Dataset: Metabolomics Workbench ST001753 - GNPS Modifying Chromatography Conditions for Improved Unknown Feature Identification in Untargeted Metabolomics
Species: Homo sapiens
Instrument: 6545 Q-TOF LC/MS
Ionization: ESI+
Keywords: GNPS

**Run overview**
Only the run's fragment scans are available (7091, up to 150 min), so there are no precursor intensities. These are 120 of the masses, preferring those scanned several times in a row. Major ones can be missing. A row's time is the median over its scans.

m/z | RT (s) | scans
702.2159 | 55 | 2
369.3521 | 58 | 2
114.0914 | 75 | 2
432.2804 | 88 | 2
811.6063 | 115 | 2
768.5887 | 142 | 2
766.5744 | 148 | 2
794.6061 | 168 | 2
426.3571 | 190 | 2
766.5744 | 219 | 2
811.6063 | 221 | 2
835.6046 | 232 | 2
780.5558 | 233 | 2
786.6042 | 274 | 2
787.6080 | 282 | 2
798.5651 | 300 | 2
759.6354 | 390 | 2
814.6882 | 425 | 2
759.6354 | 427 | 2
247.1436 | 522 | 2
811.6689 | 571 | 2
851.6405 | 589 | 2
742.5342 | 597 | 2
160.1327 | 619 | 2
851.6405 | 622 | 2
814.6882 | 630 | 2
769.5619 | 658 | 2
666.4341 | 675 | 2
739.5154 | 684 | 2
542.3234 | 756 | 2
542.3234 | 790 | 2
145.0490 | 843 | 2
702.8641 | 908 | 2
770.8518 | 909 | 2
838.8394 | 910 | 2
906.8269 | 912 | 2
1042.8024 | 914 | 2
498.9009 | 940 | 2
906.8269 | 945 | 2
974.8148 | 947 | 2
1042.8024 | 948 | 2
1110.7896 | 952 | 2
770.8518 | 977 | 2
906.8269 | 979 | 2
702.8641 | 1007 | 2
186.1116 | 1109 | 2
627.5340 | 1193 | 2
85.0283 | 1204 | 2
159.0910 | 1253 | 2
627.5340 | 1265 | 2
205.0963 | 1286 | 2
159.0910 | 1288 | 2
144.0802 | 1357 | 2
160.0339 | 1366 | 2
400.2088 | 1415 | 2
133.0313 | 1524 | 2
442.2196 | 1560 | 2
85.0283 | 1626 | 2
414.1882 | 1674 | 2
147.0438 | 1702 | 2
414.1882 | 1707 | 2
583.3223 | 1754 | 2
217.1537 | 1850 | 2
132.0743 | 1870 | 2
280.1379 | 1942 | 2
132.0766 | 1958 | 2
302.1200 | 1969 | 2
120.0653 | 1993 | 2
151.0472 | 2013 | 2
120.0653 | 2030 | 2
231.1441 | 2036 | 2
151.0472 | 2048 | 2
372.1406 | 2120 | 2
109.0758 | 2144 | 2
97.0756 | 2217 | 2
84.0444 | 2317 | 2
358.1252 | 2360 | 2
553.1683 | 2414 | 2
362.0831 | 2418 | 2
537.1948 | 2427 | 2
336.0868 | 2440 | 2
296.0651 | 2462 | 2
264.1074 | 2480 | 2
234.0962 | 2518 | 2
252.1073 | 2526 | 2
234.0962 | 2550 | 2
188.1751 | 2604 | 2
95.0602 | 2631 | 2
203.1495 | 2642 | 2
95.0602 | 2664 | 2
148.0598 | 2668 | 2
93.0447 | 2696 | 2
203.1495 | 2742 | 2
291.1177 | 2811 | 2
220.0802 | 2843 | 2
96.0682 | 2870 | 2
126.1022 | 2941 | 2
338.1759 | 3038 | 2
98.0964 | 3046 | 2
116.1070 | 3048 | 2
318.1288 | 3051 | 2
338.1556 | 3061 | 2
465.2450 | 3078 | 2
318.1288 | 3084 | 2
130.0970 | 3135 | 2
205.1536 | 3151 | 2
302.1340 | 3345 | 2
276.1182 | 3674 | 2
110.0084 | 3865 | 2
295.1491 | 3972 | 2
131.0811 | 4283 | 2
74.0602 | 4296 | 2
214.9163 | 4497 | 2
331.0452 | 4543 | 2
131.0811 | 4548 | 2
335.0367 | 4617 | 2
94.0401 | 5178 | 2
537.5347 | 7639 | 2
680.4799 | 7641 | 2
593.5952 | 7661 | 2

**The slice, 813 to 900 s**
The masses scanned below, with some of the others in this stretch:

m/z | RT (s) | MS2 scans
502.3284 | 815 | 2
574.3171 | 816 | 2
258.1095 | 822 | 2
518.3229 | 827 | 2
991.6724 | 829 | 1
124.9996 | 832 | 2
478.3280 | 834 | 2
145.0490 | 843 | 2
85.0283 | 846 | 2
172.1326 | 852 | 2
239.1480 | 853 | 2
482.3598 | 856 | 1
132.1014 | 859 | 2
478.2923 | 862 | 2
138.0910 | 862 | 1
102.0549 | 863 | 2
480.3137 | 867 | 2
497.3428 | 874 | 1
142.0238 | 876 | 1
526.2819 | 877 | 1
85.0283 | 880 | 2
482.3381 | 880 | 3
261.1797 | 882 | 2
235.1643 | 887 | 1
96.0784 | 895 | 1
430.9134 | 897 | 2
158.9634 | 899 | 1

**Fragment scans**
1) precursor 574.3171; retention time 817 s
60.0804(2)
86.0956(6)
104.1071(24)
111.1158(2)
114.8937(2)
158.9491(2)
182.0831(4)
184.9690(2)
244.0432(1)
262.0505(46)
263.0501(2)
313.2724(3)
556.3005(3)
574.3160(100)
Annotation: Small ions: 111.1158 C8H15+, 104.1071 C5H14NO+, 86.0956 C5H12N+. No confident formula. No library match.

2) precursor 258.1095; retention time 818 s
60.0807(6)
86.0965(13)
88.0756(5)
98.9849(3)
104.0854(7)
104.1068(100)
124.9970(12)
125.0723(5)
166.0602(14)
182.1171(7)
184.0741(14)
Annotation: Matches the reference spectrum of Glycero-3-phosphocholine. Formula C8H20NO6P, ion [M+H]+, structure C[N+](C)(C)CCOP(=O)([O-])OCC(O)CO. Isomers are not excluded.
Peak formulas, by exact mass: 60.0807 = C3H10N+ | 86.0965 = C5H12N+ | 98.9849 = H4O4P+ | 104.1068 = C5H14NO+ | 184.0741 = C5H15NO4P+ (loss of C3H6O2)

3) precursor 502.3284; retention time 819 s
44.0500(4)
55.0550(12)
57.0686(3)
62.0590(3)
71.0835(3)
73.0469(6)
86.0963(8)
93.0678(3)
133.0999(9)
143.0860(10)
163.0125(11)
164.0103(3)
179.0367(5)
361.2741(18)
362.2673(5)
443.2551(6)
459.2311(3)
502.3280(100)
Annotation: Best ion formula, uncertain: C26H49NO6P+. The call may need more than this one scan. Confidence 0.55.
Peak formulas, by exact mass: 44.0500 = C2H6N+ | 55.0550 = C4H7+ | 57.0686 = C4H9+ | 62.0590 = C2H8NO+ | 86.0963 = C5H12N+ | 133.0999 = C10H13+ | 143.0860 = C11H11+ | 164.0103 = C4H7NO4P+ | 361.2741 = C23H37O3+ | 362.2673 = C22H36NO3+ | 443.2551 = C23H40O6P+ (loss of C3H9N) | 502.3280 = precursor

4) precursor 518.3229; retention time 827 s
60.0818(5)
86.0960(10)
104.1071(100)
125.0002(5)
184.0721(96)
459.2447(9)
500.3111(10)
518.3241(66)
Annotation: [M+H]+ of LPC 18:3, C26H48NO7P (rule-based lipid annotation). The chain is known only by its carbons and double bonds.
Peak formulas, by exact mass: 60.0818 = C3H10N+ | 86.0960 = C5H12N+ | 104.1071 = C5H14NO+ | 125.0002 = C2H6O4P+ | 184.0721 = C5H15NO4P+ | 500.3111 = C26H47NO6P+ (loss of H2O) | 518.3241 = precursor

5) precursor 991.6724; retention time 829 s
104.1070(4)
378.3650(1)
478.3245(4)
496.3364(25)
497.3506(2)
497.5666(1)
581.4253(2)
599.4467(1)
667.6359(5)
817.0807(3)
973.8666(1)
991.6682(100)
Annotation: Best ion formula, uncertain: C48H101N2O14P2+. Confidence 0.82. Likely class: Glycerophospholipids.
Peak formulas, by exact mass: 104.1070 = C5H14NO+ | 991.6682 = precursor

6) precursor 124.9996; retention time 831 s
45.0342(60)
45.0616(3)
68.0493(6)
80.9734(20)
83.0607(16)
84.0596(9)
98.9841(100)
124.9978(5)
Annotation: Ion C2H6O4P+, likely [M+H]+ of C2H5O4P; structure open. Confidence 0.73.
Chance of each structure: O=P1(O)OCCO1 as [M+H]+: 0.22 | 2-Hydroxyethyl phosphate, O=P(O)(O)OCCO as [M+H-H2O]+: 0.08 | something else: 0.70
Peak formulas, by exact mass: 45.0342 = C2H5O+ (loss of HPO3) | 80.9734 = H2O3P+ (loss of C2H4O) | 98.9841 = H4O4P+ (loss of C2H2)

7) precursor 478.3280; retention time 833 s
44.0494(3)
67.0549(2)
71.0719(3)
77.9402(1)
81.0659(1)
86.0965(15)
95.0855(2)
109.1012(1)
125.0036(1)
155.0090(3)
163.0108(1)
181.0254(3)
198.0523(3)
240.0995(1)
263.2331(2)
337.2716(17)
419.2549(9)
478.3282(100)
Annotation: Neutral losses: C3H9N to 419.2549. Small ions: 109.1012 C8H13+, 95.0855 C7H11+, 86.0965 C5H12N+, 67.0549 C5H7+, 44.0494 C2H6N+. No confident formula. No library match.

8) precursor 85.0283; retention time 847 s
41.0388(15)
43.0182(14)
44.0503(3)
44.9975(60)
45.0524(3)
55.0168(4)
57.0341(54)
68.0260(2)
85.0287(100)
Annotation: Best ion formula, uncertain: C4H5O2+. May be an in-source fragment. Confidence 0.85.
Peak formulas, by exact mass: 41.0388 = C3H5+ (loss of CO2) | 43.0182 = C2H3O+ (loss of C2H2O) | 44.9975 = CHO2+ (loss of C3H4) | 55.0168 = C3H3O+ (loss of CH2O) | 57.0341 = C3H5O+ (loss of CO) | 85.0287 = precursor

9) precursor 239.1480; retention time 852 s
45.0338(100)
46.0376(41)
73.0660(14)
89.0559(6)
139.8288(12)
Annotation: Ion C10H23O6+, likely [M+H]+ of C10H22O6; structure open. Confidence 0.95.
Peak formulas, by exact mass: 45.0338 = C2H5O+ | 73.0660 = C4H9O+

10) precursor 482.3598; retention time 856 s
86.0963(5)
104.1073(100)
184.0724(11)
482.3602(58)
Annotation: LPC O-16:0, C24H52NO6P, [M+H]+ (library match).
Peak formulas, by exact mass: 86.0963 = C5H12N+ | 104.1073 = C5H14NO+ | 184.0724 = C5H15NO4P+ | 482.3602 = precursor

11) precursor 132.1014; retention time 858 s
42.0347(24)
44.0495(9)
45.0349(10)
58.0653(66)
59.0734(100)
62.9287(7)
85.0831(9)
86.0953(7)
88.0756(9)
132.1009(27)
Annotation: The ion is C6H14NO2+. Confidence 1.00.
Chance of each structure: Alanine betaine, CC(C(=O)[O-])[N+](C)(C)C as [M+H]+: 0.09 | (2-methoxy-2-oxoethyl)-trimethylazanium, COC(=O)C[N+](C)(C)C as [M]+: 0.08 | something else: 0.83
Peak formulas, by exact mass: 42.0347 = C2H4N+ (loss of C4H10O2) | 44.0495 = C2H6N+ (loss of C4H8O2) | 58.0653 = C3H8N+ (loss of C3H6O2) | 86.0953 = C5H12N+ (loss of CH2O2) | 88.0756 = C4H10NO+ (loss of C2H4O) | 132.1009 = precursor

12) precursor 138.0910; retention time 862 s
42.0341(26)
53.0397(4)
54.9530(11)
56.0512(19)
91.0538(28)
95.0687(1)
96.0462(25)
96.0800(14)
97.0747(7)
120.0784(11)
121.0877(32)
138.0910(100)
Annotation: Ion C8H12NO+, likely [M+H]+ of C8H11NO; structure open. Confidence 0.95.
Chance of each structure: N-(4,4-dimethylcyclohexa-2,5-dien-1-ylidene)hydroxylamine, CC1(C)C=CC(=NO)C=C1 as [M+H]+: 0.12 | 1-hydroxy-4-propan-2-ylpyridin-1-ium, CC(C)c1cc[n+](O)cc1 as [M]+: 0.04 | something else: 0.84
Peak formulas, by exact mass: 42.0341 = C2H4N+ (loss of C6H8O) | 53.0397 = C4H5+ (loss of C4H7NO) | 91.0538 = C7H7+ (loss of CH5NO) | 96.0800 = C6H10N+ (loss of C2H2O) | 121.0877 = C8H11N+• | 138.0910 = precursor

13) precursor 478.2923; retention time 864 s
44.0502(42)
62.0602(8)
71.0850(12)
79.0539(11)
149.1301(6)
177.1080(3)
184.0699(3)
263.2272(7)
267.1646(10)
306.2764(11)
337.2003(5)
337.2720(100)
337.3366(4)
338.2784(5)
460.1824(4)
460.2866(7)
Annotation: LPE 18:2, C23H44NO7P, [M+H]+; lysophosphatidylethanolamine by its class-specific fragments.
Peak formulas, by exact mass: 44.0502 = C2H6N+ | 62.0602 = C2H8NO+ | 71.0850 = C5H11+ | 79.0539 = C6H7+ | 337.2720 = C21H37O3+

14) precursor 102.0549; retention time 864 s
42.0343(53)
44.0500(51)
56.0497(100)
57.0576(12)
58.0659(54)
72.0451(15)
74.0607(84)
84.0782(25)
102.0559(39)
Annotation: Ion C4H8NO2+, likely [M+H]+ of C4H7NO2; structure open. Confidence 0.91.
Chance of each structure for C4H7NO2 [M+H]+: 3-(dimethylamino)oxiran-2-one, CN(C)C1OC1=O: 0.10 | 1-methylaziridine-2-carboxylic acid, CN1CC1C(=O)O: 0.07 | something else: 0.83
Peak formulas, by exact mass: 42.0343 = C2H4N+ (loss of C2H4O2) | 44.0500 = C2H6N+ (loss of C2H2O2) | 56.0497 = C3H6N+ (loss of CH2O2) | 58.0659 = C3H8N+ (loss of CO2) | 72.0451 = C3H6NO+ (loss of CH2O) | 74.0607 = C3H8NO+ (loss of CO) | 102.0559 = precursor

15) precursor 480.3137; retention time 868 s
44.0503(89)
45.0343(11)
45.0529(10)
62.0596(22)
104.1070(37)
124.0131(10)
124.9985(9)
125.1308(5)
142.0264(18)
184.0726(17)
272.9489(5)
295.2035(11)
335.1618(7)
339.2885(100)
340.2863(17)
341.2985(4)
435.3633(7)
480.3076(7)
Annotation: Small ions: 104.1070 C5H14NO+, 62.0596 C2H8NO+, 45.0343 C2H5O+, 44.0503 C2H6N+. Formula candidates: C30H42NO4+, score 0.43. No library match.

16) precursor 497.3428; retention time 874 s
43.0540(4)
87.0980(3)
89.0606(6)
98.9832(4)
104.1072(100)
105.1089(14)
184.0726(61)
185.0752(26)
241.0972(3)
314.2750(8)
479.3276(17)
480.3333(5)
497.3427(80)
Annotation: The ion is C24H51NO7P+. Confidence 0.97. Likely class: Glycerophospholipids. The selected precursor is its M+1 isotope peak.

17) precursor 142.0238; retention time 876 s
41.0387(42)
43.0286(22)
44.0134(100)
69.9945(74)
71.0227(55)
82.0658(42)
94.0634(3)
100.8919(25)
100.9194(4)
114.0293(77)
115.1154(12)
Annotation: Best ion formula, uncertain: C4H4N3O3+. Confidence 0.51.
Peak formulas, by exact mass: 44.0134 = CH2NO+ (loss of C3H2N2O2) | 71.0227 = C2H3N2O+ (loss of C2HNO2) | 114.0293 = C3H4N3O2+ (loss of CO)

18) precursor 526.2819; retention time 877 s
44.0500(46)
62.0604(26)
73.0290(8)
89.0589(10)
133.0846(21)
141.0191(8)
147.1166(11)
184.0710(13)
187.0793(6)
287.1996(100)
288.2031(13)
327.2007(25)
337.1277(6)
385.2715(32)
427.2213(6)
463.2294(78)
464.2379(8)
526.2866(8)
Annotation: Small ions: 147.1166 C11H15+, 141.0191 C6H5O4+, 89.0589 C4H9O2+, 73.0290 C3H5O2+, 62.0604 C2H8NO+, 44.0500 C2H6N+. No confident formula. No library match.

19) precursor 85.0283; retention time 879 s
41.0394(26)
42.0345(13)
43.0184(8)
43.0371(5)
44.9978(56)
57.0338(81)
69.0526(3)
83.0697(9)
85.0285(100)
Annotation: Neutral losses: CO to 57.0338, CO2 to 41.0394. Small ions: 57.0338 C3H5O+, 43.0184 C2H3O+, 41.0394 C3H5+. No confident formula. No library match.

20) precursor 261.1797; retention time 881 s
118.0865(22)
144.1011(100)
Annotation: The ion is C12H25N2O4+. This scan alone may not settle the call. Confidence 0.92.
Peak formulas, by exact mass: 118.0865 = C5H12NO2+ | 144.1011 = C7H14NO2+

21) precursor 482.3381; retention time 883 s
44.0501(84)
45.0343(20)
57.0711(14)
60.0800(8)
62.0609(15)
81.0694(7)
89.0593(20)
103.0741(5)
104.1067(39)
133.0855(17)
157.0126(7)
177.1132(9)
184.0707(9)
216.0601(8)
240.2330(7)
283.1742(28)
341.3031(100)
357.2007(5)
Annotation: Small ions: 104.1067 C5H14NO+, 89.0593 C4H9O2+, 81.0694 C6H9+, 62.0609 C2H8NO+, 60.0800 C3H10N+, 45.0343 C2H5O+, 44.0501 C2H6N+. No confident formula. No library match.

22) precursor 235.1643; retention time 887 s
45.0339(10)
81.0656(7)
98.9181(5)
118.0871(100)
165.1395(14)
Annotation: Possibly a dimer of the ion at 118.0871. Small ions: 118.0871 C5H12NO2+, 45.0339 C2H5O+. Formula candidates: C10H23N2O4+, score 0.34. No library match.

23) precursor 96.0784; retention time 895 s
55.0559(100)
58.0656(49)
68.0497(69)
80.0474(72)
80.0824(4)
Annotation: Small ions: 58.0656 C3H8N+. No confident formula. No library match.

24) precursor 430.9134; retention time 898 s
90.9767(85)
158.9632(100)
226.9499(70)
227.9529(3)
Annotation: Reads as salt cluster ion. Confidence 0.80.

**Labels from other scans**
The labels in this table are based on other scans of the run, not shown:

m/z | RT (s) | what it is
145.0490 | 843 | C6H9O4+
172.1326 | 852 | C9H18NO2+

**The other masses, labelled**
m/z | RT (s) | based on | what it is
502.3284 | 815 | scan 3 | tentatively C26H49NO6P+
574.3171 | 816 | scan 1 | unassigned
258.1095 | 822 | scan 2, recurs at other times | putatively Glycero-3-phosphocholine, C8H20NO6P [M+H]+ (perhaps background, or a peak's tail)
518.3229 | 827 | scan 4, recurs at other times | LPC 18:3, C26H48NO7P [M+H]+ (perhaps background, or a peak's tail)
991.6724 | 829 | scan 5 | tentatively C48H101N2O14P2+
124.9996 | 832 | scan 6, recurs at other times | probably C2H5O4P [M+H]+ (perhaps background, or a peak's tail)
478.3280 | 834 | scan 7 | unassigned
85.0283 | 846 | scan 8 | tentatively C4H5O2+
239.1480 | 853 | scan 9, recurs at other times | probably C10H22O6 [M+H]+ (perhaps background, or a peak's tail)
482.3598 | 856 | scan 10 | putatively LPC O-16:0, C24H52NO6P [M+H]+
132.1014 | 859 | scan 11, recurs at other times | C6H14NO2+ (perhaps background, or a peak's tail)
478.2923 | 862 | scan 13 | LPE 18:2, C23H44NO7P [M+H]+
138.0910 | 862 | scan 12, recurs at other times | probably C8H11NO [M+H]+ (perhaps background, or a peak's tail)
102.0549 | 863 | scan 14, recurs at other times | probably C4H7NO2 [M+H]+ (perhaps background, or a peak's tail)
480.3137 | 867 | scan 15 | unassigned
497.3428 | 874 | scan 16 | perhaps an isotope peak of C24H51NO7P+
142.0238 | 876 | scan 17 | tentatively C4H4N3O3+
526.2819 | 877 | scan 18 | unassigned
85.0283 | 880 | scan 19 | unassigned
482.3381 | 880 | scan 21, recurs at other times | unassigned (perhaps background, or a peak's tail)
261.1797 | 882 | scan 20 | probably C12H25N2O4+
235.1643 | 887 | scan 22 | unassigned
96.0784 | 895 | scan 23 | unassigned
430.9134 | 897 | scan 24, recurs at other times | probably a salt cluster ion (perhaps background, or a peak's tail)
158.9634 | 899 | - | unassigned